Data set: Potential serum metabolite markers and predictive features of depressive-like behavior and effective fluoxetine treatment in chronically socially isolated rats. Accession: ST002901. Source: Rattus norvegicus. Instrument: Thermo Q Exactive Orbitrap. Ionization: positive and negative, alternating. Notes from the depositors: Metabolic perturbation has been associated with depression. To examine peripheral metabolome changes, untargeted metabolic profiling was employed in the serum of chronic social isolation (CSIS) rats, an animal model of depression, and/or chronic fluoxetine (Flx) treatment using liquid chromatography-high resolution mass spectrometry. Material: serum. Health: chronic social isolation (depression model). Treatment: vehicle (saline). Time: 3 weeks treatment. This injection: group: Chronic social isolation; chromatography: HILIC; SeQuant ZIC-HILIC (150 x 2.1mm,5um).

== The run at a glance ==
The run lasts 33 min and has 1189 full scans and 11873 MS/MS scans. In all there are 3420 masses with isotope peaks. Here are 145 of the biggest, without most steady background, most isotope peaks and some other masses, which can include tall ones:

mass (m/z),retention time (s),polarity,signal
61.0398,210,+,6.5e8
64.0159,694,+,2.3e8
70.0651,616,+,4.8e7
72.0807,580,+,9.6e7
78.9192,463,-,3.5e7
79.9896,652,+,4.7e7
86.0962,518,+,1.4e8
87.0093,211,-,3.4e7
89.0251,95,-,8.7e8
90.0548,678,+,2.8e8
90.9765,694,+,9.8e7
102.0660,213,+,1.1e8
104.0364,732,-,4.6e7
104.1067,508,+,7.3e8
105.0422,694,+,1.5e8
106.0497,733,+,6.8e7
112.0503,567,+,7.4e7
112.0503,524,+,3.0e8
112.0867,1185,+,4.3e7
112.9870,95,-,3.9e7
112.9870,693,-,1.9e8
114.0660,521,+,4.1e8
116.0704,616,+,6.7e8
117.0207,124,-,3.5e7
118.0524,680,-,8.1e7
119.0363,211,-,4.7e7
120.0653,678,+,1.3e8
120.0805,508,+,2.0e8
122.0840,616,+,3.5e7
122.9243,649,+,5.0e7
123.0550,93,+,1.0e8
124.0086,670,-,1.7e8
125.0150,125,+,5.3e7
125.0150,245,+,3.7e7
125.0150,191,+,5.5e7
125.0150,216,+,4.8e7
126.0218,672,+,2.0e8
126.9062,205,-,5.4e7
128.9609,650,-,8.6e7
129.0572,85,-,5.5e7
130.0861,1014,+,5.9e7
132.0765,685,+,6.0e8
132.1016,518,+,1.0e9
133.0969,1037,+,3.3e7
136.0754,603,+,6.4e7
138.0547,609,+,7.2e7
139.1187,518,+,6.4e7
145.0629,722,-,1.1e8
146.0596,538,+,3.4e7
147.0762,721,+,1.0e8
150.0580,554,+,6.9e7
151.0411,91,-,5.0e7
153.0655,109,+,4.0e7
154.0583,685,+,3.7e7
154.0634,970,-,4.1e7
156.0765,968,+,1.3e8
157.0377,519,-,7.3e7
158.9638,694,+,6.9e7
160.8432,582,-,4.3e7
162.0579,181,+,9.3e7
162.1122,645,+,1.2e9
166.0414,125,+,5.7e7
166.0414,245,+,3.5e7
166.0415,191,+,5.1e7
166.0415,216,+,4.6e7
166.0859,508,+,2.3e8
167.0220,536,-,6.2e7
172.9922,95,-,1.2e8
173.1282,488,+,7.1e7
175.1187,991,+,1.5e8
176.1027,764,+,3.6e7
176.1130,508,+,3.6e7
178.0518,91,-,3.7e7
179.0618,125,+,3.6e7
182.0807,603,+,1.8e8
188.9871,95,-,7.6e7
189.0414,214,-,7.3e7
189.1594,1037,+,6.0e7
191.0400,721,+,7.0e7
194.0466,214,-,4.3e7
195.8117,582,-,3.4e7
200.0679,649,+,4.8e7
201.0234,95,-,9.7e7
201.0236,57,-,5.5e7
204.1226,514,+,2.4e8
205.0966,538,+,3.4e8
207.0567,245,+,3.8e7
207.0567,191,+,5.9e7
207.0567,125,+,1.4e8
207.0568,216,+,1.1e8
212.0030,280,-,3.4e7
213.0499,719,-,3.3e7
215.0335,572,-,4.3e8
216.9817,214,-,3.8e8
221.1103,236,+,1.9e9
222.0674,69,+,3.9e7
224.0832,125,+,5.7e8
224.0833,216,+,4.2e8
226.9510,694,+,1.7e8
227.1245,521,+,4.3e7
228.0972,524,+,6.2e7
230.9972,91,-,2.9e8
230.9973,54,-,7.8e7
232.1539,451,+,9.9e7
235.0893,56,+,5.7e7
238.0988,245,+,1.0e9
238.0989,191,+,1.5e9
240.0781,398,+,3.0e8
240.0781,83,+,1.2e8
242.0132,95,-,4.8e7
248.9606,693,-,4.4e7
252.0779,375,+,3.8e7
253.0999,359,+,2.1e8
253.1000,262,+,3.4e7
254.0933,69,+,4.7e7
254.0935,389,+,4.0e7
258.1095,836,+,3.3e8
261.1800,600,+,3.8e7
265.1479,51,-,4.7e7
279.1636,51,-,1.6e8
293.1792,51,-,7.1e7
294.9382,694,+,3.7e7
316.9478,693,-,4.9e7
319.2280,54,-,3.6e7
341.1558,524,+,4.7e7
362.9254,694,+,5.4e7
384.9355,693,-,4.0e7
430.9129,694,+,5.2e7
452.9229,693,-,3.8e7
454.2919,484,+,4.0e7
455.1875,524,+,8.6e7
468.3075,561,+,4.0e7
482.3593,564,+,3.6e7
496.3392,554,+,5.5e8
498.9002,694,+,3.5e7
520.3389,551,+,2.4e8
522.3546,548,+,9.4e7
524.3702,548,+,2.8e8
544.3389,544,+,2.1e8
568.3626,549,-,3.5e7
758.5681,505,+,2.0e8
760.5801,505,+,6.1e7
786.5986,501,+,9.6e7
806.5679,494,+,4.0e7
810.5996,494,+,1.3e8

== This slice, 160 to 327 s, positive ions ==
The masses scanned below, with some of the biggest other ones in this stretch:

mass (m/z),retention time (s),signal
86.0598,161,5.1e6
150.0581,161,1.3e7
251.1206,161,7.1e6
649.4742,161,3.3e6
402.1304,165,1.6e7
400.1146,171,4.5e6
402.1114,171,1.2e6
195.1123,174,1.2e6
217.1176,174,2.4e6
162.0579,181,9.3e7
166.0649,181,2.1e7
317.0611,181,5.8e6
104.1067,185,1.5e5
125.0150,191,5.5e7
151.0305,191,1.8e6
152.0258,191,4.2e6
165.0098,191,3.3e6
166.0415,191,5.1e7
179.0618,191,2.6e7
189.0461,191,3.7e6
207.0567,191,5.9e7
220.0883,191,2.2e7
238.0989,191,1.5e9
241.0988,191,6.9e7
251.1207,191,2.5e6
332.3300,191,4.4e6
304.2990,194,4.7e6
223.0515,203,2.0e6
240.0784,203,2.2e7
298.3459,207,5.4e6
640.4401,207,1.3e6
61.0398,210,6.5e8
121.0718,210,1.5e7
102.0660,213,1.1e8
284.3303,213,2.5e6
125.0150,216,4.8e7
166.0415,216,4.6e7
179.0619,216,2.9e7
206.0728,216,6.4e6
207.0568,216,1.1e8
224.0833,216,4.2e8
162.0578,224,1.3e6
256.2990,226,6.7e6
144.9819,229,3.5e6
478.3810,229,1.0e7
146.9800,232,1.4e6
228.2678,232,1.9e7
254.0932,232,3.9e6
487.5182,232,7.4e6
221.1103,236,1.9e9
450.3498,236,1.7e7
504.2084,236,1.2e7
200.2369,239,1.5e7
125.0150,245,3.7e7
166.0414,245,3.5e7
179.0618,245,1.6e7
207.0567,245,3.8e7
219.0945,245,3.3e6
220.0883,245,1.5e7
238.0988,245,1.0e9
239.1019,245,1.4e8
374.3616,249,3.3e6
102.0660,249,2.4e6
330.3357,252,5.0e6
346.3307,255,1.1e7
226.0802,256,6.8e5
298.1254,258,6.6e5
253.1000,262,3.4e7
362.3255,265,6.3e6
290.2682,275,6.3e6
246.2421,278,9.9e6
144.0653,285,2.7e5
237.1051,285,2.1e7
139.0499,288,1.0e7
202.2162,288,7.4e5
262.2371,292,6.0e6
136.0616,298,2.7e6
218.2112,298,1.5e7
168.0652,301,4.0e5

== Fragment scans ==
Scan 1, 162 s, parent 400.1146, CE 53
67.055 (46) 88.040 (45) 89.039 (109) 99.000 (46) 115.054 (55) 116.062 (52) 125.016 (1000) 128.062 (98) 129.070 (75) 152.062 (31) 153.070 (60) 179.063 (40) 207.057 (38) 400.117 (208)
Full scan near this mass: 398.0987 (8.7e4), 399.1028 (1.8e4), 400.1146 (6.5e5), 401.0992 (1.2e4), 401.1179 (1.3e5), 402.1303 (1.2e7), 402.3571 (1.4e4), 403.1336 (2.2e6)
Tentative formulas, best first: C17H23NO8P+, score 0.58. Under C17H23NO8P+: fragment formulas: 153.070 C12H9+, 129.070 C10H9+, 115.054 C9H7+, 89.039 C7H5+, 67.055 C5H7+. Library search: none.

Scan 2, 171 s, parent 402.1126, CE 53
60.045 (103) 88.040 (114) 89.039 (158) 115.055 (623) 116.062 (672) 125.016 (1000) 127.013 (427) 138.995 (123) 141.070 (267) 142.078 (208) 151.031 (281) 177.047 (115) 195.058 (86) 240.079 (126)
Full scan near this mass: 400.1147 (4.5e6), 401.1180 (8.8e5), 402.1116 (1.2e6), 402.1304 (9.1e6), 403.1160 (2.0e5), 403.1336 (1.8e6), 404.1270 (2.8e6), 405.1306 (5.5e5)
No formula scored well. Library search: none. The spectrum may be mixed.

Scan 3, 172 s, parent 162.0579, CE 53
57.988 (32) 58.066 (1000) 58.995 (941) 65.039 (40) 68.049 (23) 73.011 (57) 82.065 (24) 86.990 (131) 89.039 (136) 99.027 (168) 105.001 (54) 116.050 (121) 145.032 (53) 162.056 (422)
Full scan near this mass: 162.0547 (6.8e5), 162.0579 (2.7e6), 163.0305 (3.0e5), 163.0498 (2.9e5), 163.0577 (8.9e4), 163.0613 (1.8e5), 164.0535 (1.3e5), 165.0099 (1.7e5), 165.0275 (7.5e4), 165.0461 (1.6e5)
Ion C6H12NO2S+, likely [M+H]+ of C6H11NO2S; structure open.
Ranked candidates for C6H11NO2S [M+H]+:
CC1(C)NC(C(=O)O)CS1 (0.29)
2-ethyl-1,3-thiazolidine-4-carboxylic acid, CCC1NC(C(=O)O)CS1 (0.24)
6-methylthiomorpholine-3-carboxylic acid, CC1CNC(C(=O)O)CS1 (0.04)
other (0.43)
Assigned peaks:
58.066 C3H8N+
58.995 C2H3S+
73.011 C3H5S+ (loss of C3H7NO2)
86.990 C3H3OS+ (loss of C3H9NO)
99.027 C5H7S+ (loss of CH5NO2)
105.001 C3H5O2S+ (loss of C3H7N)
145.032 C6H9O2S+ (loss of NH3)

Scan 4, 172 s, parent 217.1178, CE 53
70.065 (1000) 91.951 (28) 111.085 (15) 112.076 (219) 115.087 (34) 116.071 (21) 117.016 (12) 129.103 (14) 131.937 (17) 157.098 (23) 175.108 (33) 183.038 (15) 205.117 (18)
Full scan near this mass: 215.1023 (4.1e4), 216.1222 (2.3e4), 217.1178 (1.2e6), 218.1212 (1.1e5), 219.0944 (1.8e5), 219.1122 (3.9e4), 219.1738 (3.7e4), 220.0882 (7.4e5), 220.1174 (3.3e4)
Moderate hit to 2,5-Bis(acetylamino)pentanoic acid, CC(=O)NCCCC(NC(C)=O)C(=O)O; C9H16N2O4 as [M+H]+. The formula is firmer than the structure.
Assigned peaks:
70.065 C4H8N+
112.076 C6H10NO+
115.087 C5H11N2O+
116.071 C5H10NO2+
129.103 C6H13N2O+ (loss of C3H4O3)
157.098 C7H13N2O2+ (loss of C2H4O2)
175.108 C7H15N2O3+ (loss of C2H2O)

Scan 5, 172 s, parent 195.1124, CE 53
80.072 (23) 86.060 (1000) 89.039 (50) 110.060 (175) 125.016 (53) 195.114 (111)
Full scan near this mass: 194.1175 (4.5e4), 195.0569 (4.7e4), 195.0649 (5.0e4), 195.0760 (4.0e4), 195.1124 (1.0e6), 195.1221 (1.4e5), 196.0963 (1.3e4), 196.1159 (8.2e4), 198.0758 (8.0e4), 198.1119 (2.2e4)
Ion formula C10H15N2O2+; adduct and structure open.
Assigned peaks:
86.060 C4H8NO+
89.039 C7H5+
110.060 C6H8NO+ (loss of C4H7NO)
195.114 C10H15N2O2+ (precursor)

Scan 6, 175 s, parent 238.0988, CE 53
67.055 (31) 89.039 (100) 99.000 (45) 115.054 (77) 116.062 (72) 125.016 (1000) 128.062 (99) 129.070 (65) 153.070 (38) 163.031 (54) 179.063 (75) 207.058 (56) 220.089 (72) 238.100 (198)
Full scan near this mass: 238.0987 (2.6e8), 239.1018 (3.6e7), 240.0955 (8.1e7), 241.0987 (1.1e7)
Putatively Ketamine (C13H16ClNO, [M+H]+): CNC1(c2ccccc2Cl)CCCCC1=O.
Assigned peaks:
67.055 C5H7+
89.039 C7H5+
99.000 C5H4Cl+
115.054 C9H7+
125.016 C7H6Cl+ chlorobenzyl
129.070 C10H9+
163.031 C10H8Cl+ (loss of C3H9NO)
238.100 C13H17ClNO+ (precursor)

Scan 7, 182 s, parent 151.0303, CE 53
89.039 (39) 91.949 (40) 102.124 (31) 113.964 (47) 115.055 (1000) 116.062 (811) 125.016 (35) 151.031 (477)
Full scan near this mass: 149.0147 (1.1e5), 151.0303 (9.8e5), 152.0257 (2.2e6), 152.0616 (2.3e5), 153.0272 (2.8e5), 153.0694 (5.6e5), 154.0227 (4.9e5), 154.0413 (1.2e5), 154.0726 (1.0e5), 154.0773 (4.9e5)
Ion formula C9H8Cl+; adduct and structure open.
Assigned peaks:
115.055 C9H7+ (loss of HCl)
116.062 C9H8+•
151.031 C9H8Cl+ (precursor)

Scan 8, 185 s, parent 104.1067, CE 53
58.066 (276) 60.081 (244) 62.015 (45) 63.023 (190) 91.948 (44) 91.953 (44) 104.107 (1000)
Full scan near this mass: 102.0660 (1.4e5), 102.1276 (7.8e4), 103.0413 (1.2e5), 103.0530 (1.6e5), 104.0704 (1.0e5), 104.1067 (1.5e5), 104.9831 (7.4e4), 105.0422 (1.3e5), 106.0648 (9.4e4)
Ion formula C5H14NO+; adduct and structure open.
Assigned peaks:
58.066 C3H8N+ (loss of C2H6O)
60.081 C3H10N+ (loss of C2H4O)
104.107 C5H14NO+ (precursor)

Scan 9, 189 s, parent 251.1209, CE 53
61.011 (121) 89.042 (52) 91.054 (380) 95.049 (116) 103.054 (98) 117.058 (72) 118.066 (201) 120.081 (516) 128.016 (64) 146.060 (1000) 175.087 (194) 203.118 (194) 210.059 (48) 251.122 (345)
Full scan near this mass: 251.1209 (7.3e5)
Ion formula C13H19N2OS+; adduct and structure open.
Assigned peaks:
61.011 C2H5S+
89.042 C4H9S+
91.054 C7H7+
95.049 C6H7O+
103.054 C8H7+
118.066 C8H8N+
120.081 C8H10N+
128.016 C5H6NOS+
146.060 C9H8NO+
175.087 C10H11N2O+ (loss of C3H8S)
203.118 C12H15N2O+ (loss of CH4S)
251.122 C13H19N2OS+ (precursor)

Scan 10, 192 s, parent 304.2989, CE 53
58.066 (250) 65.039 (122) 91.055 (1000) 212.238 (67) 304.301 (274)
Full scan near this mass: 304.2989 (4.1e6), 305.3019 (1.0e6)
Benzododecinium, CCCCCCCCCCCC[N+](C)(C)Cc1ccccc1 or a close isomer (C21H38N, [M]+).
Assigned peaks:
58.066 C3H8N+
65.039 C5H5+
91.055 C7H7+
212.238 C14H30N+ (loss of C7H8)
304.301 C21H38N+ (precursor)

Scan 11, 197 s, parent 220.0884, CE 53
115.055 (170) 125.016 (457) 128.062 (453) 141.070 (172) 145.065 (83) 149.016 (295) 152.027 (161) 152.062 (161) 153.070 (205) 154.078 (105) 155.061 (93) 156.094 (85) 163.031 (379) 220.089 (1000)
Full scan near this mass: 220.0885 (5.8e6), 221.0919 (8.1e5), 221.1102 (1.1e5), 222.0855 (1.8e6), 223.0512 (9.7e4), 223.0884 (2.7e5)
This mass peaks at the same time as that of scan 6, and together they fit one molecule, C13H16ClNO, as [M+H]+ there and [M+H-H2O]+ here. That would make the ion C13H15ClN+.
Assigned peaks:
115.055 C9H7+
125.016 C7H6Cl+ (loss of C6H9N)
128.062 C10H8+•
141.070 C11H9+ (loss of C2H6ClN)
149.016 C9H6Cl+ (loss of C4H9N)
152.027 C8H7ClN+ (loss of C5H8)
154.078 C12H10+•
156.094 C12H12+•
163.031 C10H8Cl+ (loss of C3H7N)
220.089 C13H15ClN+ (precursor)

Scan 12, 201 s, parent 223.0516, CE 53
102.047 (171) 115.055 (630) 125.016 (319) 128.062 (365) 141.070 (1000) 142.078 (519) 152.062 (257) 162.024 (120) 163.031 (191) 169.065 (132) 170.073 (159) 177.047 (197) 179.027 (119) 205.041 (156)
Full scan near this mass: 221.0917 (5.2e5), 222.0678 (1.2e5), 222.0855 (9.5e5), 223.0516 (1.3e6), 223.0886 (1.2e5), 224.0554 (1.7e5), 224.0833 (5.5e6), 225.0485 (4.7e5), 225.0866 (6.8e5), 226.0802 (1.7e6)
Ion formula C12H12ClO2+; adduct and structure open.
Assigned peaks:
102.047 C8H6+•
115.055 C9H7+
125.016 C7H6Cl+ (loss of C5H6O2)
128.062 C10H8+•
141.070 C11H9+ (loss of CH3ClO2)
142.078 C11H10+•
152.062 C12H8+•
162.024 C10H7Cl+•
163.031 C10H8Cl+ (loss of C2H4O2)
169.065 C12H9O+
170.073 C12H10O+•
177.047 C11H10Cl+ (loss of CH2O2)
179.027 C10H8ClO+ (loss of C2H4O)
205.041 C12H10ClO+ (loss of H2O)

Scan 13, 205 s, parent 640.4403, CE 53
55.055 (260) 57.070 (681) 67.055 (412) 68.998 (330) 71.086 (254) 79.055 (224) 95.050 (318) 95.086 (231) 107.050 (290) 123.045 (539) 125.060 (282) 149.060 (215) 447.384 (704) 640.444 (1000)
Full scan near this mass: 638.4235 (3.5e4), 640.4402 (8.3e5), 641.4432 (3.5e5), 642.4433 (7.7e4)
Ion C35H62NO9+, likely [M+NH4]+ of C35H58O9; structure open.
Ranked candidates for C35H58O9 [M+NH4]+:
CCCCCCCCCCCCCCCCCCCCCC(=O)Cc1cc(O)cc(OC2OC(C(=O)O)C(O)C(O)C2O)c1 (in silico) (0.22)
other (0.78)
Assigned peaks:
55.055 C4H7+
57.070 C4H9+
67.055 C5H7+
68.998 C3HO2+
71.086 C5H11+
79.055 C6H7+
95.050 C6H7O+
95.086 C7H11+
107.050 C7H7O+
123.045 C7H7O2+
125.060 C7H9O2+
149.060 C9H9O2+
447.384 C29H51O3+
640.444 C35H62NO9+ (precursor)

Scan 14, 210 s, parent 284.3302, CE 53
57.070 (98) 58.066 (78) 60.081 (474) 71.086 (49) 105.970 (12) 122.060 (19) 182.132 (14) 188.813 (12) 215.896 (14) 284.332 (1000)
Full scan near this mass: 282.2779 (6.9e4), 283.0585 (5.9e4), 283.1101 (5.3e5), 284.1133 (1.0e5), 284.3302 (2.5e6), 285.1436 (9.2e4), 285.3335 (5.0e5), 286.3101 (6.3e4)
Ion C19H42N+, likely [M]+ of C19H42N; structure open.
Ranked candidates for C19H42N [M]+:
cetrimonium, CCCCCCCCCCCCCCCC[N+](C)(C)C (0.17)
other (0.83)
Assigned peaks:
57.070 C4H9+
58.066 C3H8N+
60.081 C3H10N+
71.086 C5H11+
284.332 C19H42N+ (precursor)

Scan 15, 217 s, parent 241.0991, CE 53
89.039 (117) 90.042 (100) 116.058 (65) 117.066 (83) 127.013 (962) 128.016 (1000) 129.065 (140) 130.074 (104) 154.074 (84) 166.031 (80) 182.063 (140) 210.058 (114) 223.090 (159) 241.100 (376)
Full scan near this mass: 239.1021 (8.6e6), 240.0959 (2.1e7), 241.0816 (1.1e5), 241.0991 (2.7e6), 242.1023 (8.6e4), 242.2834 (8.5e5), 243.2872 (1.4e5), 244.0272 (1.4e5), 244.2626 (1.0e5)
Ion formula probably C11H15N2O4+. What was isolated is the M+2 isotope of that ion.

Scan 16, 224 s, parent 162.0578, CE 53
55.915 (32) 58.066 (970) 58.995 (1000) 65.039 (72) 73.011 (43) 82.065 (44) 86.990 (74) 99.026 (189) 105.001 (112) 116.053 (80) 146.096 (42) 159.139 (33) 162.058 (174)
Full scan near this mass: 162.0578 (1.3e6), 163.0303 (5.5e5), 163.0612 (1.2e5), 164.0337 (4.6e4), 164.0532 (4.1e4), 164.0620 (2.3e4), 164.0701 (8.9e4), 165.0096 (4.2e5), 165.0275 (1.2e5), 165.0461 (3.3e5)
Ion formula C6H12NO2S+; adduct and structure open.
Assigned peaks:
58.066 C3H8N+
58.995 C2H3S+
65.039 C5H5+
73.011 C3H5S+ (loss of C3H7NO2)
82.065 C5H8N+ (loss of CH4O2S)
86.990 C3H3OS+ (loss of C3H9NO)
99.026 C5H7S+ (loss of CH5NO2)
105.001 C3H5O2S+ (loss of C3H7N)
116.053 C5H10NS+ (loss of CH2O2)
162.058 C6H12NO2S+ (precursor)

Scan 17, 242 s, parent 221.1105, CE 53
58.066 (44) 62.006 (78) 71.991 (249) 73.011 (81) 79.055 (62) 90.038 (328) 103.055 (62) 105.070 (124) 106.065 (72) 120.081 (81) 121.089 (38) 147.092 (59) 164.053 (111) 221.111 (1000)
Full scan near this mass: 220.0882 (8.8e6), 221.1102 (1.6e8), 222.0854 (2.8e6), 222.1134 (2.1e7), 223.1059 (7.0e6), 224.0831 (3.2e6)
[M+H]+, C12H16N2S, Cc1cccc(C)c1NC1=NCCCS1, Xylazine [level 2] Isomers are not excluded.
Assigned peaks:
58.066 C3H8N+
62.006 CH4NS+
71.991 C2H2NS+
73.011 C3H5S+
90.038 C3H8NS+
103.055 C8H7+
105.070 C8H9+
106.065 C7H8N+
120.081 C8H10N+
121.089 C8H11N+•
147.092 C9H11N2+ (loss of C3H6S)
164.053 C9H10NS+ (loss of C3H7N)
221.111 C12H17N2S+ (precursor)

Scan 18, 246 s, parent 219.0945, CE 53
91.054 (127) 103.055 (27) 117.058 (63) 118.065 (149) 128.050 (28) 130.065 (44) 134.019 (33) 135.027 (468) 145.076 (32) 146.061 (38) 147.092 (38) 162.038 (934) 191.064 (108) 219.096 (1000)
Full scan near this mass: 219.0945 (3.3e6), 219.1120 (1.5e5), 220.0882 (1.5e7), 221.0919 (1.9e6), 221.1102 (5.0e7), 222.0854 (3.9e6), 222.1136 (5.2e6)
Ion C12H15N2S+, likely [M+H]+ of C12H14N2S; structure open.
Assigned peaks:
91.054 C7H7+
118.065 C8H8N+
130.065 C9H8N+ (loss of C3H7NS)
135.027 C8H7S+ (loss of C4H8N2)
147.092 C9H11N2+ (loss of C3H4S)
162.038 C9H8NS+ (loss of C3H7N)
191.064 C10H11N2S+ (loss of C2H4)
219.096 C12H15N2S+ (precursor)

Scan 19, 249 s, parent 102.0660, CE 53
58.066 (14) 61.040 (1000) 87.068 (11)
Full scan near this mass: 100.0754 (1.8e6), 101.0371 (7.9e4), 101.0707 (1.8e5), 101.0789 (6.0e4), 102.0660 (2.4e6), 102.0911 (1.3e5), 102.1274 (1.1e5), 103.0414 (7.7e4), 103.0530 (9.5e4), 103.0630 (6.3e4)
Ion formula C3H8N3O+; adduct and structure open.

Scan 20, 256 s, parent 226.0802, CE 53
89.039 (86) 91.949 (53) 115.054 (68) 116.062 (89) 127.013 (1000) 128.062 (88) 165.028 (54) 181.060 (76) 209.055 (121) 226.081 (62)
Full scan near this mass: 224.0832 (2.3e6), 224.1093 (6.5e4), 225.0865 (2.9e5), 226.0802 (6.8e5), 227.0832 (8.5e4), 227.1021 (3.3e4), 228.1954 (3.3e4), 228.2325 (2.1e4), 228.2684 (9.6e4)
Ion formula C12H15ClNO+; adduct and structure open. What was isolated is the M+2 isotope of that ion.

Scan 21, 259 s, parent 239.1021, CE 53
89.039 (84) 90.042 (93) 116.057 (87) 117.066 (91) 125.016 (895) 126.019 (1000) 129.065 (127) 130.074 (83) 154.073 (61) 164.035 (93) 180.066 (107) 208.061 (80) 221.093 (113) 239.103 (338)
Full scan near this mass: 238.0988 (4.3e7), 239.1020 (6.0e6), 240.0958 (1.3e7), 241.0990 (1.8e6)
Ion formula C13H17ClNO+; adduct and structure open. What was isolated is the M+1 isotope of that ion.

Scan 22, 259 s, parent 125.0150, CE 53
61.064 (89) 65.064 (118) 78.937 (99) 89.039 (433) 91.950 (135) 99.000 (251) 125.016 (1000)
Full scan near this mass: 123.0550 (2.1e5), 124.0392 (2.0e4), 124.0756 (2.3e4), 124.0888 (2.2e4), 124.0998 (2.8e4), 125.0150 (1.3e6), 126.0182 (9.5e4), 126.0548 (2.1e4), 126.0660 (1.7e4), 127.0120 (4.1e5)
Ion formula probably C7H6Cl+.
Ranked candidates for C7H5Cl [M+H]+:
7-chlorohept-1-en-3,5-diyne, C=CC#CC#CCCl (0.12)
7-chlorobicyclo[4.1.0]hepta-1,3,5-triene, ClC1c2ccccc21 (0.09)
other (0.79)
Assigned peaks:
89.039 C7H5+ (loss of HCl)
99.000 C5H4Cl+ (loss of C2H2)
125.016 C7H6Cl+ (precursor)

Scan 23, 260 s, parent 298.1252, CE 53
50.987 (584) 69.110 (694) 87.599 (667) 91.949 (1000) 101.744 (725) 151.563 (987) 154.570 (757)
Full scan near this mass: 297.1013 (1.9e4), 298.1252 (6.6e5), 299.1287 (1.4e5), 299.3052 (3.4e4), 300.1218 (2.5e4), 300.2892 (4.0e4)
Ion formula probably C18H20NOS+. A better scan would help confirm this. Much of the strong signal is not assigned to this ion.

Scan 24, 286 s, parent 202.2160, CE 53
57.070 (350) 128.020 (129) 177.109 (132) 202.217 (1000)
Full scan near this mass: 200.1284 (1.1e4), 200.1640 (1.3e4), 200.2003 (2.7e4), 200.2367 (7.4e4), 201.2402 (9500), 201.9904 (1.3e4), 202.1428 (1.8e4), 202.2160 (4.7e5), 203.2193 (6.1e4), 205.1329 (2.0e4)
Ion formula C12H28NO+; adduct and structure open.
Assigned peaks:
57.070 C4H9+
202.217 C12H28NO+ (precursor)

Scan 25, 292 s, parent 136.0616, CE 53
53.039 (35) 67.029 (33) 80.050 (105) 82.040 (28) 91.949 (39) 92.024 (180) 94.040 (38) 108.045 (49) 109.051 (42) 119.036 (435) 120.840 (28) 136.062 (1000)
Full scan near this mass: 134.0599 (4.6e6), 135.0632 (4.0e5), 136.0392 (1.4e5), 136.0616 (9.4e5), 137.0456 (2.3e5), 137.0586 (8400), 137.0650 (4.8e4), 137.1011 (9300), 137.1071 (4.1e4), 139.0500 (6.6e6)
Ion formula C5H6N5+; adduct and structure open.
Assigned peaks:
67.029 C3H3N2+ (loss of C2H3N3)
82.040 C3H4N3+ (loss of C2H2N2)
92.024 C4H2N3+ (loss of CH4N2)
94.040 C4H4N3+ (loss of CH2N2)
109.051 C4H5N4+ (loss of HCN)
119.036 C5H3N4+ (loss of NH3)
136.062 C5H6N5+ (precursor)

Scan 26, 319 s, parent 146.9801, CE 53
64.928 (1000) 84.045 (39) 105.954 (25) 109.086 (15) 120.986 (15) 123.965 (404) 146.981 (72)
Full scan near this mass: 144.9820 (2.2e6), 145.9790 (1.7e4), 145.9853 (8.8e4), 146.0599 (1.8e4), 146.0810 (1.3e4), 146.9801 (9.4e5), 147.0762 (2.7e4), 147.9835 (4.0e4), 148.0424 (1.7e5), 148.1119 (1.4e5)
Reads as inorganic or metal-containing ion.

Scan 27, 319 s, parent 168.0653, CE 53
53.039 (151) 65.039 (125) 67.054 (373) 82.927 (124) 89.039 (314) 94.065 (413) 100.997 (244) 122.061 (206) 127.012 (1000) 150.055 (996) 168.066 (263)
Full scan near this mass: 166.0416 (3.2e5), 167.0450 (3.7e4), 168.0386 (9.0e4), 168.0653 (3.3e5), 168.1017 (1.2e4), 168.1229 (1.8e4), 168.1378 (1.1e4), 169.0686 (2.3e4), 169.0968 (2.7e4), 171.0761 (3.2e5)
Likely Pyridoxal, Cc1ncc(CO)c(C=O)c1O (C8H9NO3, [M+H]+).
Ranked candidates for C8H9NO3 [M+H]+:
Pyridoxal, Cc1ncc(CO)c(C=O)c1O (0.75)
other (0.25)
Assigned peaks:
53.039 C4H5+
65.039 C5H5+
67.054 C5H7+
89.039 C7H5+ (loss of CH5NO3)
94.065 C6H8N+ (loss of C2H2O3)
122.061 C7H8NO+ (loss of CH2O2)
150.055 C8H8NO2+ (loss of H2O)
168.066 C8H10NO3+ (precursor)

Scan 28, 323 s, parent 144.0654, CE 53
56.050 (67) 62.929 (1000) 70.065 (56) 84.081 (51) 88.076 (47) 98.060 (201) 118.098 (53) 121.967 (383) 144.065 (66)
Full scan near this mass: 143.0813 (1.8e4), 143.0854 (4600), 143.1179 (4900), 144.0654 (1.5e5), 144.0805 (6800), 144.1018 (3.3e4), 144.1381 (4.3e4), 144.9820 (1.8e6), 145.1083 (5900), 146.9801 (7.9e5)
Ion formula probably C6H10NO3+. Much of the strong signal is not assigned to this ion.

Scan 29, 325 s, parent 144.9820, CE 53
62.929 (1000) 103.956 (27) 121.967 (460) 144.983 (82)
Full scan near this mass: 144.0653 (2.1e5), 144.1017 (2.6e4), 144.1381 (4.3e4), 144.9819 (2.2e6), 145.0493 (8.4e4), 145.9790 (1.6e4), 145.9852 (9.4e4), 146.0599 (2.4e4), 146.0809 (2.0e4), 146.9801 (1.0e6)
Reads as inorganic or metal-containing ion.

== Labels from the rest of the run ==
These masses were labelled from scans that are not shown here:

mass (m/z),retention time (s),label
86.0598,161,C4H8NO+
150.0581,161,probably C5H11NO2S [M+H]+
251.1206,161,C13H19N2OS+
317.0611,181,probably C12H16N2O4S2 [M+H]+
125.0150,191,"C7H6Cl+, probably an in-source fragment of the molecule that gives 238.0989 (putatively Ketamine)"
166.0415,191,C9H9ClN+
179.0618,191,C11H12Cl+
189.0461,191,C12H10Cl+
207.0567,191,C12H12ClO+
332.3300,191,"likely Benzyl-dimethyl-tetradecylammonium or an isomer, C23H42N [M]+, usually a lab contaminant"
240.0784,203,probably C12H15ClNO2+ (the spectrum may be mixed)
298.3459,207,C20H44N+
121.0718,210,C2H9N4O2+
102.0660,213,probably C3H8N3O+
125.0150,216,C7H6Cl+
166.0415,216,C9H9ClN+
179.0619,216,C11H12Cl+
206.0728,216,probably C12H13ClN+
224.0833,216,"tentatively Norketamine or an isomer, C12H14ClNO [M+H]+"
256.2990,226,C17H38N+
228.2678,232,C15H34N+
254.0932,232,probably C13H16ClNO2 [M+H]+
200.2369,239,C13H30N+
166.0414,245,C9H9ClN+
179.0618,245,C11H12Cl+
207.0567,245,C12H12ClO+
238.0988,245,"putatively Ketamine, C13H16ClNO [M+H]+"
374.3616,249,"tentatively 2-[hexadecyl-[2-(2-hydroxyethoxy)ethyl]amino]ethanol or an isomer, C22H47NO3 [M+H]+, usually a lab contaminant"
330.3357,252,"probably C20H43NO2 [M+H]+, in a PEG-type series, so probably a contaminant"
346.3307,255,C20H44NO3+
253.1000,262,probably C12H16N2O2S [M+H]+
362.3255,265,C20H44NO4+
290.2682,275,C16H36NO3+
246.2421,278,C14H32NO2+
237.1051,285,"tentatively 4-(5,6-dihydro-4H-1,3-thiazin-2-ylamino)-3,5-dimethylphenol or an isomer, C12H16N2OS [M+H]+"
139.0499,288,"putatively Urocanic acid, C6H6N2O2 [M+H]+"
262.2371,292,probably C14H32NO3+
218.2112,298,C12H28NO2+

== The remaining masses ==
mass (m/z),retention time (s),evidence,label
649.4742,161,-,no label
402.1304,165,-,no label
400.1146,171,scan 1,no label
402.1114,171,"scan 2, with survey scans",probably an isotope peak of 400.1146
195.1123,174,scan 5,C10H15N2O2+
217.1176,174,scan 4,"tentatively 2,5-Bis(acetylamino)pentanoic acid or an isomer, C9H16N2O4 [M+H]+"
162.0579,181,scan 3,probably C6H11NO2S [M+H]+
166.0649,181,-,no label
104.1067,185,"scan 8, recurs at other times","C5H14NO+ (perhaps background, or a peak's tail)"
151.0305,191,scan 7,C9H8Cl+
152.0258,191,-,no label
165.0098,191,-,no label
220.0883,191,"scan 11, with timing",probably [M+H-H2O]+ of the molecule that gives 238.0989 (putatively Ketamine)
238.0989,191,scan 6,"putatively Ketamine, C13H16ClNO [M+H]+"
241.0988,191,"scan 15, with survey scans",probably an isotope peak of 238.0989
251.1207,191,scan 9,C13H19N2OS+
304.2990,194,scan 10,"Benzododecinium or an isomer, C21H38N [M]+, usually a lab contaminant"
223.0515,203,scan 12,C12H12ClO2+
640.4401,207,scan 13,probably C35H58O9 [M+NH4]+
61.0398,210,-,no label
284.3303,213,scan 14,probably C19H42N [M]+
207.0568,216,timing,probably [M+H-NH3]+ of the molecule that gives 224.0833 (tentatively Norketamine or an isomer)
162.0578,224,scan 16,C6H12NO2S+
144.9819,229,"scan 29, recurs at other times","probably an inorganic or metal-containing ion (perhaps background, or a peak's tail)"
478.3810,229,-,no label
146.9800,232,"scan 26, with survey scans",probably an isotope peak of 144.9819
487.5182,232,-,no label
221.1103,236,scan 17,"putatively Xylazine, C12H16N2S [M+H]+"
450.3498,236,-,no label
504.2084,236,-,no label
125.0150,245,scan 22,tentatively C7H6Cl+
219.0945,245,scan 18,probably C12H14N2S [M+H]+
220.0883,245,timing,probably [M+H-H2O]+ of the molecule that gives 238.0988 (putatively Ketamine)
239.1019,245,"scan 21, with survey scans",probably an isotope peak of 238.0988
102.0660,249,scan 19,C3H8N3O+
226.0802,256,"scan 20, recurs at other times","perhaps an isotope peak of C12H15ClNO+ (perhaps background, or a peak's tail)"
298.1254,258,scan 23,tentatively C18H20NOS+ (the spectrum may be mixed)
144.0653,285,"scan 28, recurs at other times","tentatively C6H10NO3+ (the spectrum may be mixed) (perhaps background, or a peak's tail)"
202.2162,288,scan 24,C12H28NO+
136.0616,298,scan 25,C5H6N5+
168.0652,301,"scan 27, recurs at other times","likely Pyridoxal, C8H9NO3 [M+H]+ (perhaps background, or a peak's tail)"

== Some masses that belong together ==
- At 191 s, 3 masses probably come from one molecule, putatively Ketamine (C13H16ClNO): 238.0989 [M+H]+, 220.0883 [M+H-H2O]+ and 125.0150 fragment.
- At 216 s, 2 masses probably come from one molecule, tentatively Norketamine or an isomer (C12H14ClNO): 224.0833 [M+H]+ and 207.0568 [M+H-NH3]+.
- At 245 s, 2 masses probably come from one molecule, putatively Ketamine (C13H16ClNO): 238.0988 [M+H]+ and 220.0883 [M+H-H2O]+.